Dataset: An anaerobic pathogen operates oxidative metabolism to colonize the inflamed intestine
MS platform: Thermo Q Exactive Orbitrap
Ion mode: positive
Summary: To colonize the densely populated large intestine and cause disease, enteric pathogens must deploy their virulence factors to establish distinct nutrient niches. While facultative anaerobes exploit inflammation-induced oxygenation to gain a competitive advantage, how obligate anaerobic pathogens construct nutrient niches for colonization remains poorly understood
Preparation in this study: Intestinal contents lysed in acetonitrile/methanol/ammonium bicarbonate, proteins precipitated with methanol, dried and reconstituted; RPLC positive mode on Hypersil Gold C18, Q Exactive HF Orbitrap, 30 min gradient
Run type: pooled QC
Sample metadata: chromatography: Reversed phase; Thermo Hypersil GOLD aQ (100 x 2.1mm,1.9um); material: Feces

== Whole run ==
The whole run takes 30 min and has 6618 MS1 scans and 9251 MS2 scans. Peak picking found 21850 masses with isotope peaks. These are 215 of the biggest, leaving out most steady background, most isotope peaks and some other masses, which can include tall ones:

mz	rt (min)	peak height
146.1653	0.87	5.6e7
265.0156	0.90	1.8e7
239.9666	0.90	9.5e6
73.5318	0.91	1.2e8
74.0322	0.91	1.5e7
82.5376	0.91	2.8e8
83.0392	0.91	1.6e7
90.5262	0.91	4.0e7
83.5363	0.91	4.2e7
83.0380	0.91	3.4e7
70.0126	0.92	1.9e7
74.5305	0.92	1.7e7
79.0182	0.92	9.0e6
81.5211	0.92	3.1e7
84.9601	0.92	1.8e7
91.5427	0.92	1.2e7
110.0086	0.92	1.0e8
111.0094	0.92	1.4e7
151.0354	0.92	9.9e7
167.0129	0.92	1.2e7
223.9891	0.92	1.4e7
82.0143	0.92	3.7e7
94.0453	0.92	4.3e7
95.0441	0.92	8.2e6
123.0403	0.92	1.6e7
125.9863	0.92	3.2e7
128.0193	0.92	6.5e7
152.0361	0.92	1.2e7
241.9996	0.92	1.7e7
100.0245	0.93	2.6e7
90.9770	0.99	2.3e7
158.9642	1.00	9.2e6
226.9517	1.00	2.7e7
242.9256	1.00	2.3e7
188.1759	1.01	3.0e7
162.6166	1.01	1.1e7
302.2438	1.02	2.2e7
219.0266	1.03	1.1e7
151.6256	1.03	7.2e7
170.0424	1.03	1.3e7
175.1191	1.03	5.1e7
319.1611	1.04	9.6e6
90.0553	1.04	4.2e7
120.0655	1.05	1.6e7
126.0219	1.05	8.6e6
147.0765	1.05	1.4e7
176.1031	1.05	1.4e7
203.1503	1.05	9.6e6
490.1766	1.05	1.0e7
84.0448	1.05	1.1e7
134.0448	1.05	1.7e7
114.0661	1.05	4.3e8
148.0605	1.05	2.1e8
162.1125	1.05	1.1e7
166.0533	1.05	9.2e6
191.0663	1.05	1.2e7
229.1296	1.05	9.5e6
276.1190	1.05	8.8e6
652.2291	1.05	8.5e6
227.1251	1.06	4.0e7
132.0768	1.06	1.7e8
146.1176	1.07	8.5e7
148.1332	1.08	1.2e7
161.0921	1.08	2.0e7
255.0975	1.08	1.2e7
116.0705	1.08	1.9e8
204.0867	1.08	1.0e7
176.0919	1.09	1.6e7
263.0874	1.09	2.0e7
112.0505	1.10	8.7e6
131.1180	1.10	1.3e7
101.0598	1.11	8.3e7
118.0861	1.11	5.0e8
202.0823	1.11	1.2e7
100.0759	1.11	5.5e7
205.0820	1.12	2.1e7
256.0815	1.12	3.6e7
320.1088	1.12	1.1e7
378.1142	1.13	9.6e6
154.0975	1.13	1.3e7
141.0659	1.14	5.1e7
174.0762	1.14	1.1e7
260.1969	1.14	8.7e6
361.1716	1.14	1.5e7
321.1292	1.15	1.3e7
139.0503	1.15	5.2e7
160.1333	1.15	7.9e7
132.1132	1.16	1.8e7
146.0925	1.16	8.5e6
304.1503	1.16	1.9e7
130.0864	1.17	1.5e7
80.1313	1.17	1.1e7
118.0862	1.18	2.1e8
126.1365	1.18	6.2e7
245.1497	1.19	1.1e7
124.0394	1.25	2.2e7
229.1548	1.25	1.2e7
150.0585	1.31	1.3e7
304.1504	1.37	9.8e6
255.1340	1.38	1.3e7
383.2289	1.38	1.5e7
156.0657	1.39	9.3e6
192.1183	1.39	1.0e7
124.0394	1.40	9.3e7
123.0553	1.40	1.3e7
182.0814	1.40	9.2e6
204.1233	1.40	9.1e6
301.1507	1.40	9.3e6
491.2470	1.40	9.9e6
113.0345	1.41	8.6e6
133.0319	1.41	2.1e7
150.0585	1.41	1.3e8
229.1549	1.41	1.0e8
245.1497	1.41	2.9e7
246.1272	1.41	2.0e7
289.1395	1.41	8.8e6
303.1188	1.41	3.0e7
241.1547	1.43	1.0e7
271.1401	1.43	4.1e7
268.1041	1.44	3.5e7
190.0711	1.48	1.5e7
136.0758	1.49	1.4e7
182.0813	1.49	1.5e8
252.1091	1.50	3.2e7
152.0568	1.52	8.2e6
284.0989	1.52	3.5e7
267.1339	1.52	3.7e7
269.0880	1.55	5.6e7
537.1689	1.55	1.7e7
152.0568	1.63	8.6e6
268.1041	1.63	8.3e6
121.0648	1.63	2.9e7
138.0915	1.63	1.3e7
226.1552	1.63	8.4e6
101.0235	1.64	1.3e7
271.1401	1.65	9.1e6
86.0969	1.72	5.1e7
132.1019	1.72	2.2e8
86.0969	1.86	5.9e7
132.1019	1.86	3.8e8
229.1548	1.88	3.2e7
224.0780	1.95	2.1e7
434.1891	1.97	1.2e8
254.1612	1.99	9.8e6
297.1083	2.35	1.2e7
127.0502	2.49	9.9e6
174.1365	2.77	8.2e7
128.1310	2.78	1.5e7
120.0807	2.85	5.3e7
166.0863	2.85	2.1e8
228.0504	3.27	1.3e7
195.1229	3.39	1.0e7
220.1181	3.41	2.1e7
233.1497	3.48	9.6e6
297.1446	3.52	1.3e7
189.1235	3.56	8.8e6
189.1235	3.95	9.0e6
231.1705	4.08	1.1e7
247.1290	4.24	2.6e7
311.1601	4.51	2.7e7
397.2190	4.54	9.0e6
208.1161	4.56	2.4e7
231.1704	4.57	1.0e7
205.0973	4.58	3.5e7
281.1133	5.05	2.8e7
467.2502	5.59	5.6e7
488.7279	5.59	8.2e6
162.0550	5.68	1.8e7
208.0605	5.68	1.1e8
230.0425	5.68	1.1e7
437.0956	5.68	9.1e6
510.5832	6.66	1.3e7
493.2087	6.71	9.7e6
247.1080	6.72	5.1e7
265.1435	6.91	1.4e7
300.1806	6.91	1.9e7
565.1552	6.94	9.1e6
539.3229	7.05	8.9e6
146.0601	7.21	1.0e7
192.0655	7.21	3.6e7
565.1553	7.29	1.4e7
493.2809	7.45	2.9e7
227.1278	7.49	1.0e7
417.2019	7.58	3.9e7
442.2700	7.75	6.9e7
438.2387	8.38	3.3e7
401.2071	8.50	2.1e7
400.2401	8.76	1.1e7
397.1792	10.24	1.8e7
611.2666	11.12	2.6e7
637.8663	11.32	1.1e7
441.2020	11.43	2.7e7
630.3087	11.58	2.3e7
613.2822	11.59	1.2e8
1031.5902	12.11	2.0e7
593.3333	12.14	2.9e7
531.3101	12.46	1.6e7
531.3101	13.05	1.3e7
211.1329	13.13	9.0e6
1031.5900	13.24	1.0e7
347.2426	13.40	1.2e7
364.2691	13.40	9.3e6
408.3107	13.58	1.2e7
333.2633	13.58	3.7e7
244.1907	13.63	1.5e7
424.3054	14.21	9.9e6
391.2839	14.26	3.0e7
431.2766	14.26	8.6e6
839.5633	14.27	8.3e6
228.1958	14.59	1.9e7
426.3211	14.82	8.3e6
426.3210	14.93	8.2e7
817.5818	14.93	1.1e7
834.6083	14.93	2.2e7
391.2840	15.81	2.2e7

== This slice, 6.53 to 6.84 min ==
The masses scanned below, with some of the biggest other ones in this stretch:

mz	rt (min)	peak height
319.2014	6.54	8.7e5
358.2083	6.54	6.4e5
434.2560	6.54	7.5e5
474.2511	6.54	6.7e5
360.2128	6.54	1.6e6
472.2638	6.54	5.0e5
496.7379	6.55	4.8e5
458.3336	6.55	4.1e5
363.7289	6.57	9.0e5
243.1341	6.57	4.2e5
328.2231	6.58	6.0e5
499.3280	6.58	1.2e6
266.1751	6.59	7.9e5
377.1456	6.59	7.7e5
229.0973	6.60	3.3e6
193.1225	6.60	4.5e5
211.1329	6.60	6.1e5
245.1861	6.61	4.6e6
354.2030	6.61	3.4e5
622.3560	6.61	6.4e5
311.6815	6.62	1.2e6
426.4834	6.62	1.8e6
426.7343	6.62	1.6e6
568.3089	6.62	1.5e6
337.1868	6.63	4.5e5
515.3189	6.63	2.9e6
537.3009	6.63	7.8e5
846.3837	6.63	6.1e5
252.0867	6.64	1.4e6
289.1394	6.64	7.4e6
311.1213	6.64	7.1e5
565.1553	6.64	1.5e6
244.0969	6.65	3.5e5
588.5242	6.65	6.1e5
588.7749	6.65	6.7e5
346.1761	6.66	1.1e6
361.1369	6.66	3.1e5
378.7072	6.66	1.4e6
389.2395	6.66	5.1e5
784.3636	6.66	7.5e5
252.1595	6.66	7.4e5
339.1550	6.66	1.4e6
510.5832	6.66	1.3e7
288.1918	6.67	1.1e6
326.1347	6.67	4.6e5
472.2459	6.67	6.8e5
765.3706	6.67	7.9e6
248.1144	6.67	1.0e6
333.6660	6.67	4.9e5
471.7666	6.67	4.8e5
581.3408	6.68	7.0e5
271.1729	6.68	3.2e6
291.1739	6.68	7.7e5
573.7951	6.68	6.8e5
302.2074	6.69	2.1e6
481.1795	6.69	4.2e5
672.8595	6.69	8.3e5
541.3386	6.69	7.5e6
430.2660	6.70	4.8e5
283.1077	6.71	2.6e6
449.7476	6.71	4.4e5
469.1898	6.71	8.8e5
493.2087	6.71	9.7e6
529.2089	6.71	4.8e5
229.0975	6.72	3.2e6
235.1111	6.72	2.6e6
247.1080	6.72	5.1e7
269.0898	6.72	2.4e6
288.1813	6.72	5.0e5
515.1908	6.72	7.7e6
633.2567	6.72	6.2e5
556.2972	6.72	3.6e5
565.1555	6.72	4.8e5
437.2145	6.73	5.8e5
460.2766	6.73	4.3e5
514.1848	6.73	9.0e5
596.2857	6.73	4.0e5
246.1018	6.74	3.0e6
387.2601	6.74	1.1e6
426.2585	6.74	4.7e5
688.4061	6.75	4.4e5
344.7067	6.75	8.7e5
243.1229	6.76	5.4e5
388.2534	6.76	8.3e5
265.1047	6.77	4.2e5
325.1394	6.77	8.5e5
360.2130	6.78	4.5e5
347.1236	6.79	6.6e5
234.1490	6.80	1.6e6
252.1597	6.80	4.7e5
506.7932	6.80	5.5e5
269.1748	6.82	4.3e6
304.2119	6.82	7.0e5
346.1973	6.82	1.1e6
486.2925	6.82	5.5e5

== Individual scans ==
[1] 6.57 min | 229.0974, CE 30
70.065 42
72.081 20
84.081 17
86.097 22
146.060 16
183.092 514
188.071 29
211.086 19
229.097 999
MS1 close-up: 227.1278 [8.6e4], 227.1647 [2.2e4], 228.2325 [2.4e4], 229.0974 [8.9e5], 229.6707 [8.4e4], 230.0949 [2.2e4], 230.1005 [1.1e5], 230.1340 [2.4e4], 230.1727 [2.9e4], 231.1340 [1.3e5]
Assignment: Tentative composition C13H13N2O2+. Estimated probability 0.76.
Annotated peaks: 70.065 = C4H8N+ (loss of C9H5NO2) | 183.092 = C12H11N2+ (loss of CH2O2) | 188.071 = C11H10NO2+ (loss of C2H3N) | 229.097 = precursor
Chance of each structure for C13H12N2O2 [M+H]+: CC1=NC(C(=O)O)Cc2c1[nH]c1ccccc21 32% | something else 68%

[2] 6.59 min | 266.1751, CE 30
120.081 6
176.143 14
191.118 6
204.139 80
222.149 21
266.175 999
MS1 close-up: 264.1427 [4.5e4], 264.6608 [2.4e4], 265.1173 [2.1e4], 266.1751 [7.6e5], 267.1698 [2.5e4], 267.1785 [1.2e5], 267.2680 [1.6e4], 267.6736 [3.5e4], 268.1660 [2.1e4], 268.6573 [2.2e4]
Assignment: Tentative composition C15H24NO3+. Estimated probability 0.69.
Annotated peaks: 120.081 = C8H10N+ (loss of C7H14O3) | 176.143 = C12H18N+ (loss of C3H6O3) | 204.139 = C13H18NO+ (loss of C2H6O2) | 222.149 = C13H20NO2+ (loss of C2H4O) | 266.175 = precursor

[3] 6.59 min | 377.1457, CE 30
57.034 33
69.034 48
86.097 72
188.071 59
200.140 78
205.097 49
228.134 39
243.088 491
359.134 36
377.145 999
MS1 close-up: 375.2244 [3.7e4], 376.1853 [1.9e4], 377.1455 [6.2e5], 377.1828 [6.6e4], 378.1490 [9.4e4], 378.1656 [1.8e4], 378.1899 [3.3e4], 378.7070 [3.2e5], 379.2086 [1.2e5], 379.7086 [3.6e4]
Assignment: C17H20N4O6, [M+H]+: Riboflavin or an isomer (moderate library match). Cc1cc2nc3c(=O)[nH]c(=O)nc-3n(CC(O)C(O)C(O)CO)c2cc1C. Compound class: Organoheterocyclic compounds / Pteridines and derivatives.
Annotated peaks: 57.034 = C3H5O+ | 69.034 = C4H5O+ | 243.088 = C12H11N4O2+ (loss of C5H10O4) | 377.145 = precursor

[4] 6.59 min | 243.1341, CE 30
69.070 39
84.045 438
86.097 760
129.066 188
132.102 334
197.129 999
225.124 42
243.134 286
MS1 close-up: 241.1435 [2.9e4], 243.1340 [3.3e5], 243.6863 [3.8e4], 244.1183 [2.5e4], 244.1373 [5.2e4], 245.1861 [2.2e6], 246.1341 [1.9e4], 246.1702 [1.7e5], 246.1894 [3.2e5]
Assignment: Composition C11H19N2O4+; not identified further. Estimated probability 1.00. Class: Carboxylic acids and derivatives.
Annotated peaks: 84.045 = C4H6NO+ (loss of C7H13NO3) | 86.097 = C5H12N+ (loss of C6H7NO4) | 129.066 = C5H9N2O2+ (loss of C6H10O2) | 132.102 = C6H14NO2+ (loss of C5H5NO2) | 197.129 = C10H17N2O2+ (loss of CH2O2) | 225.124 = C11H17N2O3+ (loss of H2O) | 243.134 = precursor

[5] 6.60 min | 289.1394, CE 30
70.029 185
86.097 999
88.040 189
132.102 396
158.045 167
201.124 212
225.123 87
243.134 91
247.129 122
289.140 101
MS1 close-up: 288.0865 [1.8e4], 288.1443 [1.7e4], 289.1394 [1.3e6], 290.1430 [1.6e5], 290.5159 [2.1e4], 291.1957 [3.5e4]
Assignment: Likely formula C12H20N2O6 ([M+H]+, ion C12H21N2O6+). Estimated probability 1.00. Class: Carboxylic acids and derivatives.
Annotated peaks: 70.029 = C3H4NO+ | 86.097 = C5H12N+ | 88.040 = C3H6NO2+ | 132.102 = C6H14NO2+ (loss of C6H7NO4) | 158.045 = C6H8NO4+ (loss of C6H13NO2) | 201.124 = C9H17N2O3+ (loss of C3H4O3) | 225.123 = C11H17N2O3+ (loss of CH2O2 + H2O) | 243.134 = C11H19N2O4+ (loss of CH2O2) | 247.129 = C10H19N2O5+ (loss of C2H2O) | 289.140 = precursor

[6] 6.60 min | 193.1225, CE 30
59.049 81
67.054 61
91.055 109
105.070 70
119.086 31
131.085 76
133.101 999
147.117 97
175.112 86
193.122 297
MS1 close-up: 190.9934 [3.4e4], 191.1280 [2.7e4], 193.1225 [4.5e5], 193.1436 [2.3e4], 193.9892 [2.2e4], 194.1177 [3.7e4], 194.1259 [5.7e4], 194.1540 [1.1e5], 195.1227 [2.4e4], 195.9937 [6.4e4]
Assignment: Composition C12H17O2+; not identified further. Estimated probability 1.00.
Annotated peaks: 59.049 = C3H7O+ (loss of C9H10O) | 67.054 = C5H7+ (loss of C7H10O2) | 91.055 = C7H7+ (loss of C5H10O2) | 105.070 = C8H9+ (loss of C4H8O2) | 131.085 = C10H11+ (loss of C2H6O2) | 133.101 = C10H13+ (loss of C2H4O2) | 147.117 = C11H15+ (loss of CH2O2) | 175.112 = C12H15O+ (loss of H2O) | 193.122 = precursor

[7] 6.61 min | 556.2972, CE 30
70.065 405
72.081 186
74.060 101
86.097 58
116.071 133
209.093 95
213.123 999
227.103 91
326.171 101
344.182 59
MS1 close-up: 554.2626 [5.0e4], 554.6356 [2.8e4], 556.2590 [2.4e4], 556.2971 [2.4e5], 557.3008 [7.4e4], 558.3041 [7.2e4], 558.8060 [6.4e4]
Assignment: Likely formula C25H41N5O9 ([M+H]+, ion C25H42N5O9+). Estimated probability 0.98. Class: Polypeptides.
Annotated peaks: 70.065 = C4H8N+ | 72.081 = C4H10N+ | 74.060 = C3H8NO+ | 86.097 = C5H12N+ | 116.071 = C5H10NO2+ | 209.093 = C10H13N2O3+ | 213.123 = C10H17N2O3+ | 227.103 = C10H15N2O4+ | 326.171 = C15H24N3O5+ | 344.182 = C15H26N3O6+
Chance of each structure for C25H41N5O9 [M+H]+: CC(=O)NC(C(=O)NC(C(=O)NC(C(=O)N1CCCC1C(=O)N1CCCC1C(=O)O)C(C)C)C(C)O)C(C)O (in silico) 20% | something else 80%

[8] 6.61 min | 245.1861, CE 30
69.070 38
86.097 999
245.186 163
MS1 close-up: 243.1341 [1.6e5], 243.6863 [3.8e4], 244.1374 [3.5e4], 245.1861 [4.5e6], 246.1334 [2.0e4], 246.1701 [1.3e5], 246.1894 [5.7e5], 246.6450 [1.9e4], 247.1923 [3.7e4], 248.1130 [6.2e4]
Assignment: Composition C12H25N2O3+; not identified further. Estimated probability 1.00. Class: Carboxylic acids and derivatives. Possibly formed in the source.
Annotated peaks: 86.097 = C5H12N+ (loss of C7H13NO3) | 245.186 = precursor

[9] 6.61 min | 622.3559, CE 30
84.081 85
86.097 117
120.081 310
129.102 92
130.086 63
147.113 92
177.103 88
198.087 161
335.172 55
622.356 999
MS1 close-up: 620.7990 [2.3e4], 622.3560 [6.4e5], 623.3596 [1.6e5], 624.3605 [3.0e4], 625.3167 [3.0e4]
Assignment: Likely formula C29H47N7O8 ([M+H]+, ion C29H48N7O8+). Estimated probability 0.97. Class: Polypeptides.
Annotated peaks: 84.081 = C5H10N+ | 86.097 = C5H12N+ | 120.081 = C8H10N+ | 129.102 = C6H13N2O+ | 130.086 = C6H12NO2+ | 147.113 = C6H15N2O2+ | 177.103 = C10H13N2O+ | 198.087 = C8H12N3O3+ | 335.172 = C16H23N4O4+ | 622.356 = precursor
Chance of each structure for C29H47N7O8 [M+H]+: CC(C)CC(NC(=O)C(Cc1ccccc1)NC(=O)CNC(=O)C(CO)NC(=O)C(C)N)C(=O)NC(CCCCN)C(=O)O (in silico) 11% | something else 89%

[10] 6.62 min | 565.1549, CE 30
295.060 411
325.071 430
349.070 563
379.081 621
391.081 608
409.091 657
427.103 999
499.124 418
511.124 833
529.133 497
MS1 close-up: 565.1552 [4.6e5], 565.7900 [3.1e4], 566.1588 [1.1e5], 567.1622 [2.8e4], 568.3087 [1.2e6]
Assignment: [M+H]+ of Isoschaftoside (C26H28O14); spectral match. O=c1cc(-c2ccc(O)cc2)oc2c(C3OC(CO)C(O)C(O)C3O)c(O)c(C3OCC(O)C(O)C3O)c(O)c12 The spectrum does not separate it from Schaftoside (O=c1cc(-c2ccc(O)cc2)oc2c(C3OCC(O)C(O)C3O)c(O)c(C3OC(CO)C(O)C(O)C3O)c(O)c12). Compound class: Phenylpropanoids and polyketides / Flavonoids.
Annotated peaks: 295.060 = C17H11O5+ | 325.071 = C18H13O6+ | 427.103 = C22H19O9+ (loss of C4H10O5) | 499.124 = C25H23O11+ | 511.124 = C26H23O11+ (loss of 3 H2O) | 529.133 = C26H25O12+ (loss of 2 H2O)

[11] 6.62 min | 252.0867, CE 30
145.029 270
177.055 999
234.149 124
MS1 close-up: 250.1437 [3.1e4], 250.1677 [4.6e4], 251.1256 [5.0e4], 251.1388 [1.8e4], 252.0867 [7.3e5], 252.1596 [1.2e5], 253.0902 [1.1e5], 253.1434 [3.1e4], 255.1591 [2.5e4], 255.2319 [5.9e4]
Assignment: Composition C12H14NO5+; not identified further. Estimated probability 0.99.
Annotated peaks: 145.029 = C9H5O2+ (loss of C3H9NO3) | 177.055 = C10H9O3+ (loss of C2H5NO2)

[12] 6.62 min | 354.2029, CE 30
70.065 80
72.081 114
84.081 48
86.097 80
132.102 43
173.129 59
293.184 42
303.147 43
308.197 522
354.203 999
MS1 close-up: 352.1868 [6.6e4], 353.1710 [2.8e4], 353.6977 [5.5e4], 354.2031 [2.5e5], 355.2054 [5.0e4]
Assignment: Mass differences fit CH2O2 to 308.197. Tentative formulas, best first: C17H28N3O5+ 0.73. If right, neutral C17H27N3O5, [M+H]+. Assuming C17H28N3O5+: assigned ions: 308.197 C16H26N3O3+, 173.129 C8H17N2O2+, 132.102 C6H14NO2+, 86.097 C5H12N+, 84.081 C5H10N+, 72.081 C4H10N+, 70.065 C4H8N+. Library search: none.

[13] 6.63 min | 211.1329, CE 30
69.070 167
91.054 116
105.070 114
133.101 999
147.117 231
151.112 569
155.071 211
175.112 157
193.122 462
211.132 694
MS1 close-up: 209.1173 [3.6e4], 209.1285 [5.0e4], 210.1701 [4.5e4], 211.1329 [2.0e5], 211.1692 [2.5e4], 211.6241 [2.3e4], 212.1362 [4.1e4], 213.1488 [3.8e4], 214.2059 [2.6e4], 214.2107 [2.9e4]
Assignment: [M+H]+, C12H18O3, CCC=CCC1C(=O)CCC1CC(=O)O, Jasmonic acid [level 2]. Belongs to Lipids and lipid-like molecules > Fatty Acyls.
Annotated peaks: 69.070 = C5H9+ (loss of C7H10O3) | 91.054 = C7H7+ (loss of C5H12O3) | 105.070 = C8H9+ (loss of C4H10O3) | 133.101 = C10H13+ (loss of C2H6O3) | 147.117 = C11H15+ (loss of CH2O2 + H2O) | 151.112 = C10H15O+ (loss of C2H4O2) | 155.071 = C8H11O3+ (loss of C4H8) | 175.112 = C12H15O+ (loss of 2 H2O) | 193.122 = C12H17O2+ (loss of H2O) | 211.132 = precursor

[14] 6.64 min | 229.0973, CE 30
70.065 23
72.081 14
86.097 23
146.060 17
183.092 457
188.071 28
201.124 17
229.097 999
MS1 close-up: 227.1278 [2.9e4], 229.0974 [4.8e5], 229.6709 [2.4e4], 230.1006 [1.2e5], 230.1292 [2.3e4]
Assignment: Tentative composition C13H13N2O2+. Estimated probability 0.76.
Annotated peaks: 70.065 = C4H8N+ (loss of C9H5NO2) | 183.092 = C12H11N2+ (loss of CH2O2) | 188.071 = C11H10NO2+ (loss of C2H3N) | 229.097 = precursor
Chance of each structure for C13H12N2O2 [M+H]+: CC1=NC(C(=O)O)Cc2c1[nH]c1ccccc21 32% | something else 68%

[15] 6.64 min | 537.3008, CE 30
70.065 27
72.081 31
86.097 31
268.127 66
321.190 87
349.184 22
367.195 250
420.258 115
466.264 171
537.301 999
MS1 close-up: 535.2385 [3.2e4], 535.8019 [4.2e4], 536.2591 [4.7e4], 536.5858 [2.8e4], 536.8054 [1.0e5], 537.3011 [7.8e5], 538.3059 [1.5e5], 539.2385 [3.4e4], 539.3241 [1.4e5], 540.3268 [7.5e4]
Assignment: Likely formula C23H42N6O7 ([M+Na]+, ion C23H42N6NaO7+). Estimated probability 0.95.
Annotated peaks: 70.065 = C4H8N+ | 72.081 = C4H10N+ | 86.097 = C5H12N+ | 268.127 = C10H19N3NaO4+ | 321.190 = C14H26N4NaO3+ | 367.195 = C15H28N4NaO5+ (loss of C8H14N2O2) | 420.258 = C19H35N5NaO4+ (loss of C4H7NO3) | 466.264 = C20H37N5NaO6+ (loss of C3H5NO) | 537.301 = precursor

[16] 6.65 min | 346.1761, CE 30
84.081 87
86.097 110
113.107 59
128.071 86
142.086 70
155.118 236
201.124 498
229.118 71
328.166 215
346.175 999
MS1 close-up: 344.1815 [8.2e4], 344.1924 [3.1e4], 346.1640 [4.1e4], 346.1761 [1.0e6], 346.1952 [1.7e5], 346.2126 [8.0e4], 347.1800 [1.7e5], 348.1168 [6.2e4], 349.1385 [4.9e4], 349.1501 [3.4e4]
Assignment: Tentative composition C18H24N3O4+. Estimated probability 0.70.
Annotated peaks: 84.081 = C5H10N+ | 86.097 = C5H12N+ | 113.107 = C6H13N2+ | 128.071 = C6H10NO2+ | 142.086 = C7H12NO2+ | 155.118 = C8H15N2O+ (loss of C10H9NO3) | 201.124 = C9H17N2O3+ (loss of C9H7NO) | 229.118 = C10H17N2O4+ (loss of C8H7N) | 328.166 = C18H22N3O3+ (loss of H2O) | 346.175 = precursor
Chance of each structure for C18H23N3O4 [M+H]+: CC(=O)NC(CCCCNCC(=O)c1c[nH]c2ccccc12)C(=O)O (in silico) 16% | something else 84%

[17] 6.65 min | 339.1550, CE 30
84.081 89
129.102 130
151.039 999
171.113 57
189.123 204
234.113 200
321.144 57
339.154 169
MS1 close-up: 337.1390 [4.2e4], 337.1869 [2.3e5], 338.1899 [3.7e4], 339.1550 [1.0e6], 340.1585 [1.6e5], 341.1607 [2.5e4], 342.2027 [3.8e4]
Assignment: Likely formula C16H22N2O6 ([M+H]+, ion C16H23N2O6+). Estimated probability 1.00. Class: Carboxylic acids and derivatives.
Annotated peaks: 84.081 = C5H10N+ | 129.102 = C6H13N2O+ | 151.039 = C8H7O3+ (loss of C8H16N2O3) | 171.113 = C8H15N2O2+ (loss of C8H8O4) | 189.123 = C8H17N2O3+ (loss of C8H6O3) | 234.113 = C13H16NO3+ (loss of C3H7NO3) | 321.144 = C16H21N2O5+ (loss of H2O) | 339.154 = precursor
Chance of each structure for C16H22N2O6 [M+H]+: COc1cccc(C(=O)NCCCCC(NC(C)=O)C(=O)O)c1O (in silico) 12% | COc1cc(C(=O)NCCCCC(NC(C)=O)C(=O)O)ccc1O (in silico) 3% | something else 85%

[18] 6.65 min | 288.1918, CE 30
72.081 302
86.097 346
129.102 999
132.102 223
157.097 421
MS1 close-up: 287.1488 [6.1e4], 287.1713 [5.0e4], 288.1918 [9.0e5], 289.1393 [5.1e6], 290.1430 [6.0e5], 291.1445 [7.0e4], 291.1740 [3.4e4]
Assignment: Composition C13H26N3O4+; not identified further. Estimated probability 1.00. Class: Carboxylic acids and derivatives.
Annotated peaks: 72.081 = C4H10N+ | 86.097 = C5H12N+ | 129.102 = C6H13N2O+ (loss of C7H13NO3) | 132.102 = C6H14NO2+ (loss of C7H12N2O2) | 157.097 = C7H13N2O2+ (loss of C6H13NO2)

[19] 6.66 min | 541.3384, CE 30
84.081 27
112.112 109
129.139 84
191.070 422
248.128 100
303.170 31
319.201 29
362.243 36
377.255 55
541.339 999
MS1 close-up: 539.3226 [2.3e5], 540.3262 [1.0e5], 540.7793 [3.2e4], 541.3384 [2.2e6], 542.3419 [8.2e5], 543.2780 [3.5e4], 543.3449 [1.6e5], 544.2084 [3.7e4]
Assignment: Likely formula C30H44N4O5 ([M+H]+, ion C30H45N4O5+). Estimated probability 0.90.
Annotated peaks: 84.081 = C5H10N+ | 112.112 = C7H14N+ | 129.139 = C7H17N2+ | 191.070 = C11H11O3+ | 248.128 = C14H18NO3+ | 303.170 = C17H23N2O3+ | 319.201 = C18H27N2O3+ | 362.243 = C20H32N3O3+ (loss of C10H13NO2) | 377.255 = C20H33N4O3+ (loss of C10H12O2) | 541.339 = precursor

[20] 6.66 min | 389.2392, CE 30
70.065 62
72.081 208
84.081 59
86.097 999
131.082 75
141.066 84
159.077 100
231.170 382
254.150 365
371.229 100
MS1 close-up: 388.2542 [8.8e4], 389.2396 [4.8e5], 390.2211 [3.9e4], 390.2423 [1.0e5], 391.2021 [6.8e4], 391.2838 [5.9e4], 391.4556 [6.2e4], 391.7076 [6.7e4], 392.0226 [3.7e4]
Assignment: Likely formula C17H32N4O6 ([M+H]+, ion C17H33N4O6+). Estimated probability 0.98. Class: Polypeptides.
Annotated peaks: 70.065 = C4H8N+ | 72.081 = C4H10N+ | 84.081 = C5H10N+ | 86.097 = C5H12N+ | 131.082 = C5H11N2O2+ | 141.066 = C6H9N2O2+ | 159.077 = C6H11N2O3+ | 231.170 = C11H23N2O3+ (loss of C6H10N2O3) | 254.150 = C12H20N3O3+ (loss of C5H13NO3) | 371.229 = C17H31N4O5+ (loss of H2O)
Chance of each structure for C17H32N4O6 [M+H]+: CC(C)CC(NC(=O)C(NC(=O)CN)C(C)O)C(=O)NC(C(=O)O)C(C)C (in silico) 16% | something else 84%

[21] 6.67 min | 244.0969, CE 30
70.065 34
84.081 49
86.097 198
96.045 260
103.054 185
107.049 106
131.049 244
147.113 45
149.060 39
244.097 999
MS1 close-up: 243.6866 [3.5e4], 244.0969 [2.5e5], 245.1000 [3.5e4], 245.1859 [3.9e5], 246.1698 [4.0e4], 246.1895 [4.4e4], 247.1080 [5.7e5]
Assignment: Tentative composition C14H14NO3+. Estimated probability 0.86.
Annotated peaks: 70.065 = C4H8N+ (loss of C10H6O3) | 96.045 = C5H6NO+ (loss of C9H8O2) | 103.054 = C8H7+ (loss of C6H7NO3) | 107.049 = C7H7O+ (loss of C7H7NO2) | 131.049 = C9H7O+ (loss of C5H7NO2) | 149.060 = C9H9O2+ (loss of C5H5NO) | 244.097 = precursor

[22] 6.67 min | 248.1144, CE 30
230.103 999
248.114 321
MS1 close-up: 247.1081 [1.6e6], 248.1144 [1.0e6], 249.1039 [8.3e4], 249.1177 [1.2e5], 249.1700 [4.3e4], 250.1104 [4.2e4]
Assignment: Tentative composition C11H14N5O2+. Estimated probability 0.68.
Annotated peaks: 230.103 = C11H12N5O+ (loss of H2O) | 248.114 = precursor

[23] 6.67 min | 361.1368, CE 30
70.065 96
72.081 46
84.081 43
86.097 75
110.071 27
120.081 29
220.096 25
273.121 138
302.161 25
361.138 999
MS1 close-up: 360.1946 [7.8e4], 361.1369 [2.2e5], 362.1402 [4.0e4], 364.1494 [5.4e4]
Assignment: Appears at about the same time as scan 17, and together they fit one molecule, C16H22N2O6, as [M+H]+ there and [M+Na]+ here. So this ion is probably C16H22N2NaO6+.
Annotated peaks: 70.065 = C4H8N+ | 72.081 = C4H10N+ | 84.081 = C5H10N+ | 86.097 = C5H12N+ | 120.081 = C8H10N+ | 220.096 = C12H14NO3+ (loss of C4H8NNaO3) | 273.121 = C13H18N2NaO3+ (loss of C3H4O3) | 361.138 = precursor

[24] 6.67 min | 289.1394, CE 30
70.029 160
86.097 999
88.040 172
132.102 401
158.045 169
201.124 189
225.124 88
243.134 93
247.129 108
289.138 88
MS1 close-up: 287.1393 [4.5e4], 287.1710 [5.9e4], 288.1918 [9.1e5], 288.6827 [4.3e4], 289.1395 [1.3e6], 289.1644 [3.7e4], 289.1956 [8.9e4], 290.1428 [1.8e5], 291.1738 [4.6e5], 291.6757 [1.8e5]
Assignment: Likely formula C12H20N2O6 ([M+H]+, ion C12H21N2O6+). Estimated probability 0.99. Class: Carboxylic acids and derivatives.
Annotated peaks: 70.029 = C3H4NO+ | 86.097 = C5H12N+ | 88.040 = C3H6NO2+ | 132.102 = C6H14NO2+ (loss of C6H7NO4) | 158.045 = C6H8NO4+ (loss of C6H13NO2) | 201.124 = C9H17N2O3+ (loss of C3H4O3) | 225.124 = C11H17N2O3+ (loss of CH2O2 + H2O) | 243.134 = C11H19N2O4+ (loss of CH2O2) | 247.129 = C10H19N2O5+ (loss of C2H2O) | 289.138 = precursor

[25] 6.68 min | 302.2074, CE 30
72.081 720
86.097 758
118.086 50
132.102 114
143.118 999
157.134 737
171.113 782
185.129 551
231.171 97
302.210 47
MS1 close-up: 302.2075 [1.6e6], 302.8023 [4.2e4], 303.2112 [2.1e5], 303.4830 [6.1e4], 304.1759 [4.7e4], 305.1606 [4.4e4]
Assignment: Likely formula C14H27N3O4 ([M+H]+, ion C14H28N3O4+). Estimated probability 0.98.
Annotated peaks: 72.081 = C4H10N+ | 86.097 = C5H12N+ | 118.086 = C5H12NO2+ (loss of C9H16N2O2) | 132.102 = C6H14NO2+ (loss of C8H14N2O2) | 143.118 = C7H15N2O+ (loss of C7H13NO3) | 157.134 = C8H17N2O+ (loss of C6H11NO3) | 171.113 = C8H15N2O2+ (loss of C6H13NO2) | 185.129 = C9H17N2O2+ (loss of C5H11NO2) | 231.171 = C11H23N2O3+ (loss of C3H5NO) | 302.210 = precursor
Chance of each structure for C14H27N3O4 [M+H]+: Ala-Val-Ile, CCC(C)C(NC(=O)C(NC(=O)C(C)N)C(C)C)C(=O)O 17% | Ala-Val-Leu, CC(C)CC(NC(=O)C(NC(=O)C(C)N)C(C)C)C(=O)O 12% | something else 71%

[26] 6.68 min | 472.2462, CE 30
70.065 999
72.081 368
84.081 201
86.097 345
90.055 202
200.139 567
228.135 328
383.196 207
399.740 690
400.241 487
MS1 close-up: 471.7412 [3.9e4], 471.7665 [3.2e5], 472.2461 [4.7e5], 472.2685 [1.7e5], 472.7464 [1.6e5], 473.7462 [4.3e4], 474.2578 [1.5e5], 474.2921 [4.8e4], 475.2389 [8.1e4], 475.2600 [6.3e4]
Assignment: Small ions: 90.055 C3H8NO2+, 86.097 C5H12N+, 84.081 C5H10N+, 72.081 C4H10N+, 70.065 C4H8N+. Formula: undetermined. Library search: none. The spectrum may be mixed.

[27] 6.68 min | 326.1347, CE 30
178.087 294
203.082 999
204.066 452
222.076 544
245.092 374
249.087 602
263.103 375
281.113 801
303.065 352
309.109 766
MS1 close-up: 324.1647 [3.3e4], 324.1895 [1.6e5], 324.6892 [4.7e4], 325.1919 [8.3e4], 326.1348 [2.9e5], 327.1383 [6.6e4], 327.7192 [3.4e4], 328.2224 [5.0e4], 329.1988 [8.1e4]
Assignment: Composition C14H20N3O6+; not identified further. Estimated probability 0.99.
Annotated peaks: 178.087 = C10H12NO2+ (loss of C4H8N2O4) | 203.082 = C11H11N2O2+ (loss of C3H9NO4) | 204.066 = C11H10NO3+ (loss of C3H10N2O3) | 222.076 = C11H12NO4+ (loss of C3H8N2O2) | 245.092 = C13H13N2O3+ | 249.087 = C12H13N2O4+ (loss of C2H7NO2) | 263.103 = C13H15N2O4+ (loss of CH5NO2) | 281.113 = C13H17N2O5+ (loss of CH3NO) | 309.109 = C14H17N2O6+ (loss of NH3)

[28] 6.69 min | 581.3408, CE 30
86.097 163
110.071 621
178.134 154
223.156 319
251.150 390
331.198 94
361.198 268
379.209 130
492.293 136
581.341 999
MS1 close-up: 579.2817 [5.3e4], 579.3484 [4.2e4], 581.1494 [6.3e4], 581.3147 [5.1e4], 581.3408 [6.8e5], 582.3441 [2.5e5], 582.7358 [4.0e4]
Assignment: Likely formula C26H44N8O7 ([M+H]+, ion C26H45N8O7+). Estimated probability 0.93. Class: Polypeptides.
Annotated peaks: 86.097 = C5H12N+ | 110.071 = C5H8N3+ | 178.134 = C10H16N3+ | 223.156 = C11H19N4O+ | 251.150 = C12H19N4O2+ | 331.198 = C14H27N4O5+ | 379.209 = C17H27N6O4+ | 492.293 = C23H38N7O5+ (loss of C3H7NO2) | 581.341 = precursor
Chance of each structure for C26H44N8O7 [M+H]+: CC(C)CC(NC(=O)C(N)Cc1cnc[nH]1)C(=O)NC(CCC(N)=O)C(=O)NC(CC(C)C)C(=O)NC(C)C(=O)O (in silico) 8% | CC(C)CC(N)C(=O)NC(Cc1cnc[nH]1)C(=O)NC(CCC(N)=O)C(=O)NC(CC(C)C)C(=O)NC(C)C(=O)O (in silico) 4% | something else 88%

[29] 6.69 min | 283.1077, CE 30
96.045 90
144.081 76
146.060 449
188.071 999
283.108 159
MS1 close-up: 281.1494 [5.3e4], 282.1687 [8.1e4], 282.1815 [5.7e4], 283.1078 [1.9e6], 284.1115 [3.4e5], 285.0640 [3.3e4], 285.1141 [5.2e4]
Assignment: Composition C16H15N2O3+; not identified further. Estimated probability 0.94.
Annotated peaks: 96.045 = C5H6NO+ (loss of C11H9NO2) | 144.081 = C10H10N+ (loss of C6H5NO3) | 146.060 = C9H8NO+ (loss of C7H7NO2) | 188.071 = C11H10NO2+ (loss of C5H5NO) | 283.108 = precursor

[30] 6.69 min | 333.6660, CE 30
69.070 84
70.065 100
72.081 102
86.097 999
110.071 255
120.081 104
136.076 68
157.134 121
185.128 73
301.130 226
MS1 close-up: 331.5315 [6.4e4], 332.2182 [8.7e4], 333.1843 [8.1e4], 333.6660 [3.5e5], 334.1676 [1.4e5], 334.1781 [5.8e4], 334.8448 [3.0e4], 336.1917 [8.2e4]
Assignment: Small ions: 120.081 C8H10N+, 110.071 C5H8N3+, 86.097 C5H12N+, 72.081 C4H10N+, 70.065 C4H8N+, 69.070 C5H9+. Formula: undetermined. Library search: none.

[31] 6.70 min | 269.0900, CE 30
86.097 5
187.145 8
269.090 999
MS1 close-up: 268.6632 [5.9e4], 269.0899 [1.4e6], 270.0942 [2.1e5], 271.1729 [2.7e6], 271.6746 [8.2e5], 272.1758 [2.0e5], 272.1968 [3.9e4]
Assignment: Composition C13H14N2NaO3+; not identified further. This ion alone may not settle the call.

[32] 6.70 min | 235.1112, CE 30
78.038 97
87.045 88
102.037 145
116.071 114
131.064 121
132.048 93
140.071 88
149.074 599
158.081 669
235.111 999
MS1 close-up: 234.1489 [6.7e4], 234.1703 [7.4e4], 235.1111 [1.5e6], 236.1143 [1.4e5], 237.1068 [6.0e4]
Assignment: Likely formula C9H18N2O3S ([M+H]+, ion C9H19N2O3S+). Estimated probability 0.95.
Annotated peaks: 78.038 = C2H8NS+ (loss of C7H11NO3) | 87.045 = C4H7O2+ (loss of C5H12N2OS) | 102.037 = C4H8NS+ (loss of C5H11NO3) | 116.071 = C5H10NO2+ (loss of C4H9NOS) | 131.064 = C5H11N2S+ (loss of C4H8O3) | 132.048 = C5H10NOS+ (loss of C4H9NO2) | 140.071 = C7H10NO2+ | 149.074 = C5H13N2OS+ (loss of C4H6O2) | 158.081 = C7H12NO3+ (loss of C2H7NS) | 235.111 = precursor
Chance of each structure for C9H18N2O3S [M+H]+: CC(O)CC(=O)NCCC(=O)NCCS (in silico) 13% | something else 87%

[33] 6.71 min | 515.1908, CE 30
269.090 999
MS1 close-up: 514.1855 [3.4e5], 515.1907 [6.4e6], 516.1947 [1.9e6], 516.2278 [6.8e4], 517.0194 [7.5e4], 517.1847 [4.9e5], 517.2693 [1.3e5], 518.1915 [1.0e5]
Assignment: Comes out with scan 31, and the two masses fit one molecule, C13H14N2O3, as [M+Na]+ there and [2M+Na]+ here. The ion is then C26H28N4NaO6+.
Annotated peaks: 269.090 = C13H14N2NaO3+

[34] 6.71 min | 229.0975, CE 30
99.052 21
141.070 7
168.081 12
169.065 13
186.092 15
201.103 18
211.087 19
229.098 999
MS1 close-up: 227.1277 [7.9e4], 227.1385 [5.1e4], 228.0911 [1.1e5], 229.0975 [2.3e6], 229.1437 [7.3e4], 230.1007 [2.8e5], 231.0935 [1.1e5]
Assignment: Tentative composition C13H13N2O2+. A better scan would help confirm this. Estimated probability 0.74.
Annotated peaks: 141.070 = C11H9+ (loss of C2H4N2O2) | 168.081 = C12H10N+ (loss of CH3NO2) | 169.065 = C12H9O+ (loss of CH4N2O) | 186.092 = C12H12NO+ (loss of HNCO) | 201.103 = C12H13N2O+ (loss of CO) | 211.087 = C13H11N2O+ (loss of H2O) | 229.098 = precursor
Chance of each structure for C13H12N2O2 [M+H]+: CC1=NC(C(=O)O)Cc2c1[nH]c1ccccc21 20% | something else 80%

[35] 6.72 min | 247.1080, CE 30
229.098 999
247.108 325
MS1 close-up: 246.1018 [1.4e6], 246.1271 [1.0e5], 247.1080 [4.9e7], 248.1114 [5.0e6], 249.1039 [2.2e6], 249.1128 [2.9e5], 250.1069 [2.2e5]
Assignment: Appears at about the same time as scan 31, and the two masses fit one molecule, C13H14N2O3, as [M+Na]+ there and [M+H]+ here. The ion is then C13H15N2O3+.
Annotated peaks: 229.098 = C13H13N2O2+ (loss of H2O) | 247.108 = precursor

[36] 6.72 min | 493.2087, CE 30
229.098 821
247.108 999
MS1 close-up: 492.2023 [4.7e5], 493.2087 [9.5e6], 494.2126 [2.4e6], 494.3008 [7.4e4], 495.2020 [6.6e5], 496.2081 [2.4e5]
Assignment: Elutes with scan 31, and together they fit one molecule, C13H14N2O3, as [M+Na]+ there and [2M+H]+ here. The ion is then C26H29N4O6+.
Annotated peaks: 229.098 = C13H13N2O2+ | 247.108 = C13H15N2O3+

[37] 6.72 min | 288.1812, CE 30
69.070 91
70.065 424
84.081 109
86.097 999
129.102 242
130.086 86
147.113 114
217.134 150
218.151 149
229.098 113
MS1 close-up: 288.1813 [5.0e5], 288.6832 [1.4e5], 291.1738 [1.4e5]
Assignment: Small ions: 130.086 C6H12NO2+, 129.102 C6H13N2O+, 86.097 C5H12N+, 84.081 C5H10N+, 70.065 C4H8N+, 69.070 C5H9+. Tentative formulas, best first: C14H26NO5+ 0.14. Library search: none.

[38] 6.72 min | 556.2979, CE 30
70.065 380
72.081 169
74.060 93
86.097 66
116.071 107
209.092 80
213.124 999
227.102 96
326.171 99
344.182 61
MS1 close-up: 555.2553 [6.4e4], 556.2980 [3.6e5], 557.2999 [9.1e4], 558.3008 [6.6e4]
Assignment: Likely formula C25H41N5O9 ([M+H]+, ion C25H42N5O9+). Estimated probability 0.99. Class: Polypeptides.
Annotated peaks: 70.065 = C4H8N+ | 72.081 = C4H10N+ | 74.060 = C3H8NO+ | 86.097 = C5H12N+ | 116.071 = C5H10NO2+ | 209.092 = C10H13N2O3+ | 213.124 = C10H17N2O3+ | 326.171 = C15H24N3O5+ | 344.182 = C15H26N3O6+
Chance of each structure for C25H41N5O9 [M+H]+: CC(=O)NC(C(=O)NC(C(=O)NC(C(=O)N1CCCC1C(=O)N1CCCC1C(=O)O)C(C)C)C(C)O)C(C)O (in silico) 20% | something else 80%

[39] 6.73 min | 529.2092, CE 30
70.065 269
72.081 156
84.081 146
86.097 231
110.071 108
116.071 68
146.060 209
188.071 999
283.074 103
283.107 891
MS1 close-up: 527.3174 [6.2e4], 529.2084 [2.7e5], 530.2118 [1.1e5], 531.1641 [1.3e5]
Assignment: Small ions: 116.071 C5H10NO2+, 110.071 C5H8N3+, 86.097 C5H12N+, 84.081 C5H10N+, 72.081 C4H10N+, 70.065 C4H8N+. Formula: undetermined. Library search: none.

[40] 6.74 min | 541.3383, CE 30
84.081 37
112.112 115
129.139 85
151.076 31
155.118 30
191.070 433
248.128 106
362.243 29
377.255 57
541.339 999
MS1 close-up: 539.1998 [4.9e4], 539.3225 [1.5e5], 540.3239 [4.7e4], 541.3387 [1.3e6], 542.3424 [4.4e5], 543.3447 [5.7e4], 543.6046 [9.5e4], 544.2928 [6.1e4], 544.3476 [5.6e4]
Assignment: Likely formula C30H44N4O5 ([M+H]+, ion C30H45N4O5+). Estimated probability 0.90.
Annotated peaks: 84.081 = C5H10N+ | 112.112 = C7H14N+ | 129.139 = C7H17N2+ | 151.076 = C9H11O2+ | 155.118 = C8H15N2O+ | 191.070 = C11H11O3+ | 248.128 = C14H18NO3+ | 362.243 = C20H32N3O3+ (loss of C10H13NO2) | 377.255 = C20H33N4O3+ (loss of C10H12O2) | 541.339 = precursor

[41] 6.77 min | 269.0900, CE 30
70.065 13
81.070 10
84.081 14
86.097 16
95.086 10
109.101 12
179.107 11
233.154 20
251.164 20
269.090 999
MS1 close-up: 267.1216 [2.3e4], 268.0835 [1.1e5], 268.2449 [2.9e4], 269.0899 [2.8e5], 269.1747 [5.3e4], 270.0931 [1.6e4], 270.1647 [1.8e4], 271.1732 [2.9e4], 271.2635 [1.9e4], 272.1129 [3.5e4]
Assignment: Composition C13H14N2NaO3+; not identified further. This ion alone may not settle the call.

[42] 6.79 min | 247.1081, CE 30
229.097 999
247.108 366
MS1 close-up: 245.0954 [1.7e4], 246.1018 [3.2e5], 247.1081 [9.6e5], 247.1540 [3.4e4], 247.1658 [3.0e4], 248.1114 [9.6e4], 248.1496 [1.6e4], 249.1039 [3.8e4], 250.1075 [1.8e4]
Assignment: Appears at about the same time as scan 31, and together they fit one molecule, C13H14N2O3, as [M+Na]+ there and [M+H]+ here. That would make the ion C13H15N2O3+.
Annotated peaks: 229.097 = C13H13N2O2+ (loss of H2O) | 247.108 = precursor

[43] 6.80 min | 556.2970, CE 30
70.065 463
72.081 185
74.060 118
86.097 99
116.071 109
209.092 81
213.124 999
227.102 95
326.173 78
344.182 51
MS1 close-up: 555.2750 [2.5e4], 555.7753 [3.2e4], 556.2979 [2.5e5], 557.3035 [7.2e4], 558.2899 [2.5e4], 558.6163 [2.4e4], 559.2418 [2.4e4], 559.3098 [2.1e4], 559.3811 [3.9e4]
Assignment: Likely formula C25H41N5O9 ([M+H]+, ion C25H42N5O9+). Estimated probability 0.98. Class: Polypeptides.
Annotated peaks: 70.065 = C4H8N+ | 72.081 = C4H10N+ | 74.060 = C3H8NO+ | 86.097 = C5H12N+ | 116.071 = C5H10NO2+ | 209.092 = C10H13N2O3+ | 213.124 = C10H17N2O3+ | 227.102 = C10H15N2O4+ | 344.182 = C15H26N3O6+
Chance of each structure for C25H41N5O9 [M+H]+: CC(=O)NC(C(=O)NC(C(=O)NC(C(=O)N1CCCC1C(=O)N1CCCC1C(=O)O)C(C)C)C(C)O)C(C)O (in silico) 20% | something else 80%

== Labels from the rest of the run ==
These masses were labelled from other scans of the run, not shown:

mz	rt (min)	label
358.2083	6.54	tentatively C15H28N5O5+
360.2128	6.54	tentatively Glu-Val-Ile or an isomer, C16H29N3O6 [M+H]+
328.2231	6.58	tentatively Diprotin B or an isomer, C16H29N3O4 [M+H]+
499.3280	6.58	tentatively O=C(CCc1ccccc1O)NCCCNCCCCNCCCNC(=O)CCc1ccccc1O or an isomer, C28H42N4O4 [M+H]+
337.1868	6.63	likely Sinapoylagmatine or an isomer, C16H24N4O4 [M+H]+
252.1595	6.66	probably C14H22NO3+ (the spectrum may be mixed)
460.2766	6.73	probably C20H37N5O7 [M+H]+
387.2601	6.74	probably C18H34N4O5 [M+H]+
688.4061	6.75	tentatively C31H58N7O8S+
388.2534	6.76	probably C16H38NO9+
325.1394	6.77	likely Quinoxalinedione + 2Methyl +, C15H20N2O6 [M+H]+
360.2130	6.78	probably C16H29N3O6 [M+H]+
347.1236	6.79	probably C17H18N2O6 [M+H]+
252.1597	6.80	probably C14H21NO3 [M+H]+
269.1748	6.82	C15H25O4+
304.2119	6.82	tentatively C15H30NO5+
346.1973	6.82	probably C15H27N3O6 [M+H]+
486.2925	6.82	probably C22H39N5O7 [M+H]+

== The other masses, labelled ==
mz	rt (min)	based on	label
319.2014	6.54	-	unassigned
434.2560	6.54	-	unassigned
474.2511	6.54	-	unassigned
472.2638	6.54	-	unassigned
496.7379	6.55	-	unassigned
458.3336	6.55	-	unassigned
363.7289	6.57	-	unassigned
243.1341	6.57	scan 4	C11H19N2O4+
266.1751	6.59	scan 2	tentatively C15H24NO3+
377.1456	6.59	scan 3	tentatively Riboflavin or an isomer, C17H20N4O6 [M+H]+
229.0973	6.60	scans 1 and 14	tentatively C13H13N2O2+
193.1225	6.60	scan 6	C12H17O2+
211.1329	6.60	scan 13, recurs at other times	putatively Jasmonic acid, C12H18O3 [M+H]+ (perhaps background, or a peak's tail)
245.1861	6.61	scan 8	C12H25N2O3+
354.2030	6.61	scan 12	unassigned
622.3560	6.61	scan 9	probably C29H47N7O8 [M+H]+
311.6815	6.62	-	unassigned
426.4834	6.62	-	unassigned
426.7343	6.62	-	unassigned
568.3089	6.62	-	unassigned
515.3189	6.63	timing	probably [M+H]+ of the molecule that gives 537.3009 (C23H42N6O7)
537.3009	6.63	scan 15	probably C23H42N6O7 [M+Na]+
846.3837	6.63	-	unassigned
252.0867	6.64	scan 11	C12H14NO5+
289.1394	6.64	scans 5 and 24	probably C12H20N2O6 [M+H]+
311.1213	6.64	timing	probably [M+Na]+ of the molecule that gives 289.1394 (C12H20N2O6)
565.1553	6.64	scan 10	putatively Isoschaftoside or an isomer, C26H28O14 [M+H]+
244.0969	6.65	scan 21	tentatively C14H14NO3+
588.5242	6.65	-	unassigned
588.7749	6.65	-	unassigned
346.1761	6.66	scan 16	tentatively C18H24N3O4+
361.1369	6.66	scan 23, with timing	probably [M+Na]+ of the molecule that gives 339.1550 (C16H22N2O6)
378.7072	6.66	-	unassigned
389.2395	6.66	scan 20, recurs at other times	probably C17H32N4O6 [M+H]+ (perhaps background, or a peak's tail)
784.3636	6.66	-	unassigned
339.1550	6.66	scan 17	probably C16H22N2O6 [M+H]+
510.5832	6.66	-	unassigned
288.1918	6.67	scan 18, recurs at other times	C13H26N3O4+ (perhaps background, or a peak's tail)
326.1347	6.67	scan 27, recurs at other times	C14H20N3O6+ (perhaps background, or a peak's tail)
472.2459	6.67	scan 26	unassigned
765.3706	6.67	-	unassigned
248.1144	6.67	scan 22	tentatively C11H14N5O2+
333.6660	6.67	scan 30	unassigned
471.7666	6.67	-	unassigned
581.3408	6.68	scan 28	probably C26H44N8O7 [M+H]+
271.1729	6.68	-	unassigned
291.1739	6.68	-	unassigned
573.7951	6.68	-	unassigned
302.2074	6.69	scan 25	probably C14H27N3O4 [M+H]+
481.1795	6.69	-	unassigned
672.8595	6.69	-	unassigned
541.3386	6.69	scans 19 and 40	probably C30H44N4O5 [M+H]+
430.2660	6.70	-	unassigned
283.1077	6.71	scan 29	C16H15N2O3+
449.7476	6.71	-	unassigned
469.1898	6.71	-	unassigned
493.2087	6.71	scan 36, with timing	probably [2M+H]+ of the molecule that gives 247.1080 (C13H14N2O3)
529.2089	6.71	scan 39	unassigned
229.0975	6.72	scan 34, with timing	C13H13N2O2+, probably an in-source fragment of the molecule that gives 247.1080 (C13H14N2O3)
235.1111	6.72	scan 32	probably C9H18N2O3S [M+H]+
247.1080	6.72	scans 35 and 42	probably C13H14N2O3 [M+H]+
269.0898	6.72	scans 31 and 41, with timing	probably [M+Na]+ of the molecule that gives 247.1080 (C13H14N2O3)
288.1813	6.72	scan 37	unassigned
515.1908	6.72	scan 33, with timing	probably [2M+Na]+ of the molecule that gives 247.1080 (C13H14N2O3)
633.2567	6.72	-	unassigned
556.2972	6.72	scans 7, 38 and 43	probably C25H41N5O9 [M+H]+
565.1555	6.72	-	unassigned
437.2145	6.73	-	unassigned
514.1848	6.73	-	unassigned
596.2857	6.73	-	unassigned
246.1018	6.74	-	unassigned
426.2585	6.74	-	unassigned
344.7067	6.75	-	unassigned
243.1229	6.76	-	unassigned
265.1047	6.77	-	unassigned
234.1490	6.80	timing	probably [M+H-H2O]+ of the molecule that gives 252.1597 (C14H21NO3)
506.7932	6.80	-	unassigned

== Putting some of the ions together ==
- At 6.63 min, 2 masses probably come from one molecule, C23H42N6O7: 537.3009 [M+Na]+ and 515.3189 [M+H]+.
- At 6.64 min, 2 masses probably come from one molecule, C12H20N2O6: 289.1394 [M+H]+ and 311.1213 [M+Na]+.
- At 6.66 min, 2 masses probably come from one molecule, C16H22N2O6: 339.1550 [M+H]+ and 361.1369 [M+Na]+.
- At 6.72 min, 5 masses probably come from one molecule, C13H14N2O3: 247.1080 [M+H]+, 269.0898 [M+Na]+, 493.2087 [2M+H]+, 515.1908 [2M+Na]+ and 229.0975 fragment.
- At 6.80 min, 2 masses probably come from one molecule, C14H21NO3: 252.1597 [M+H]+ and 234.1490 [M+H-H2O]+.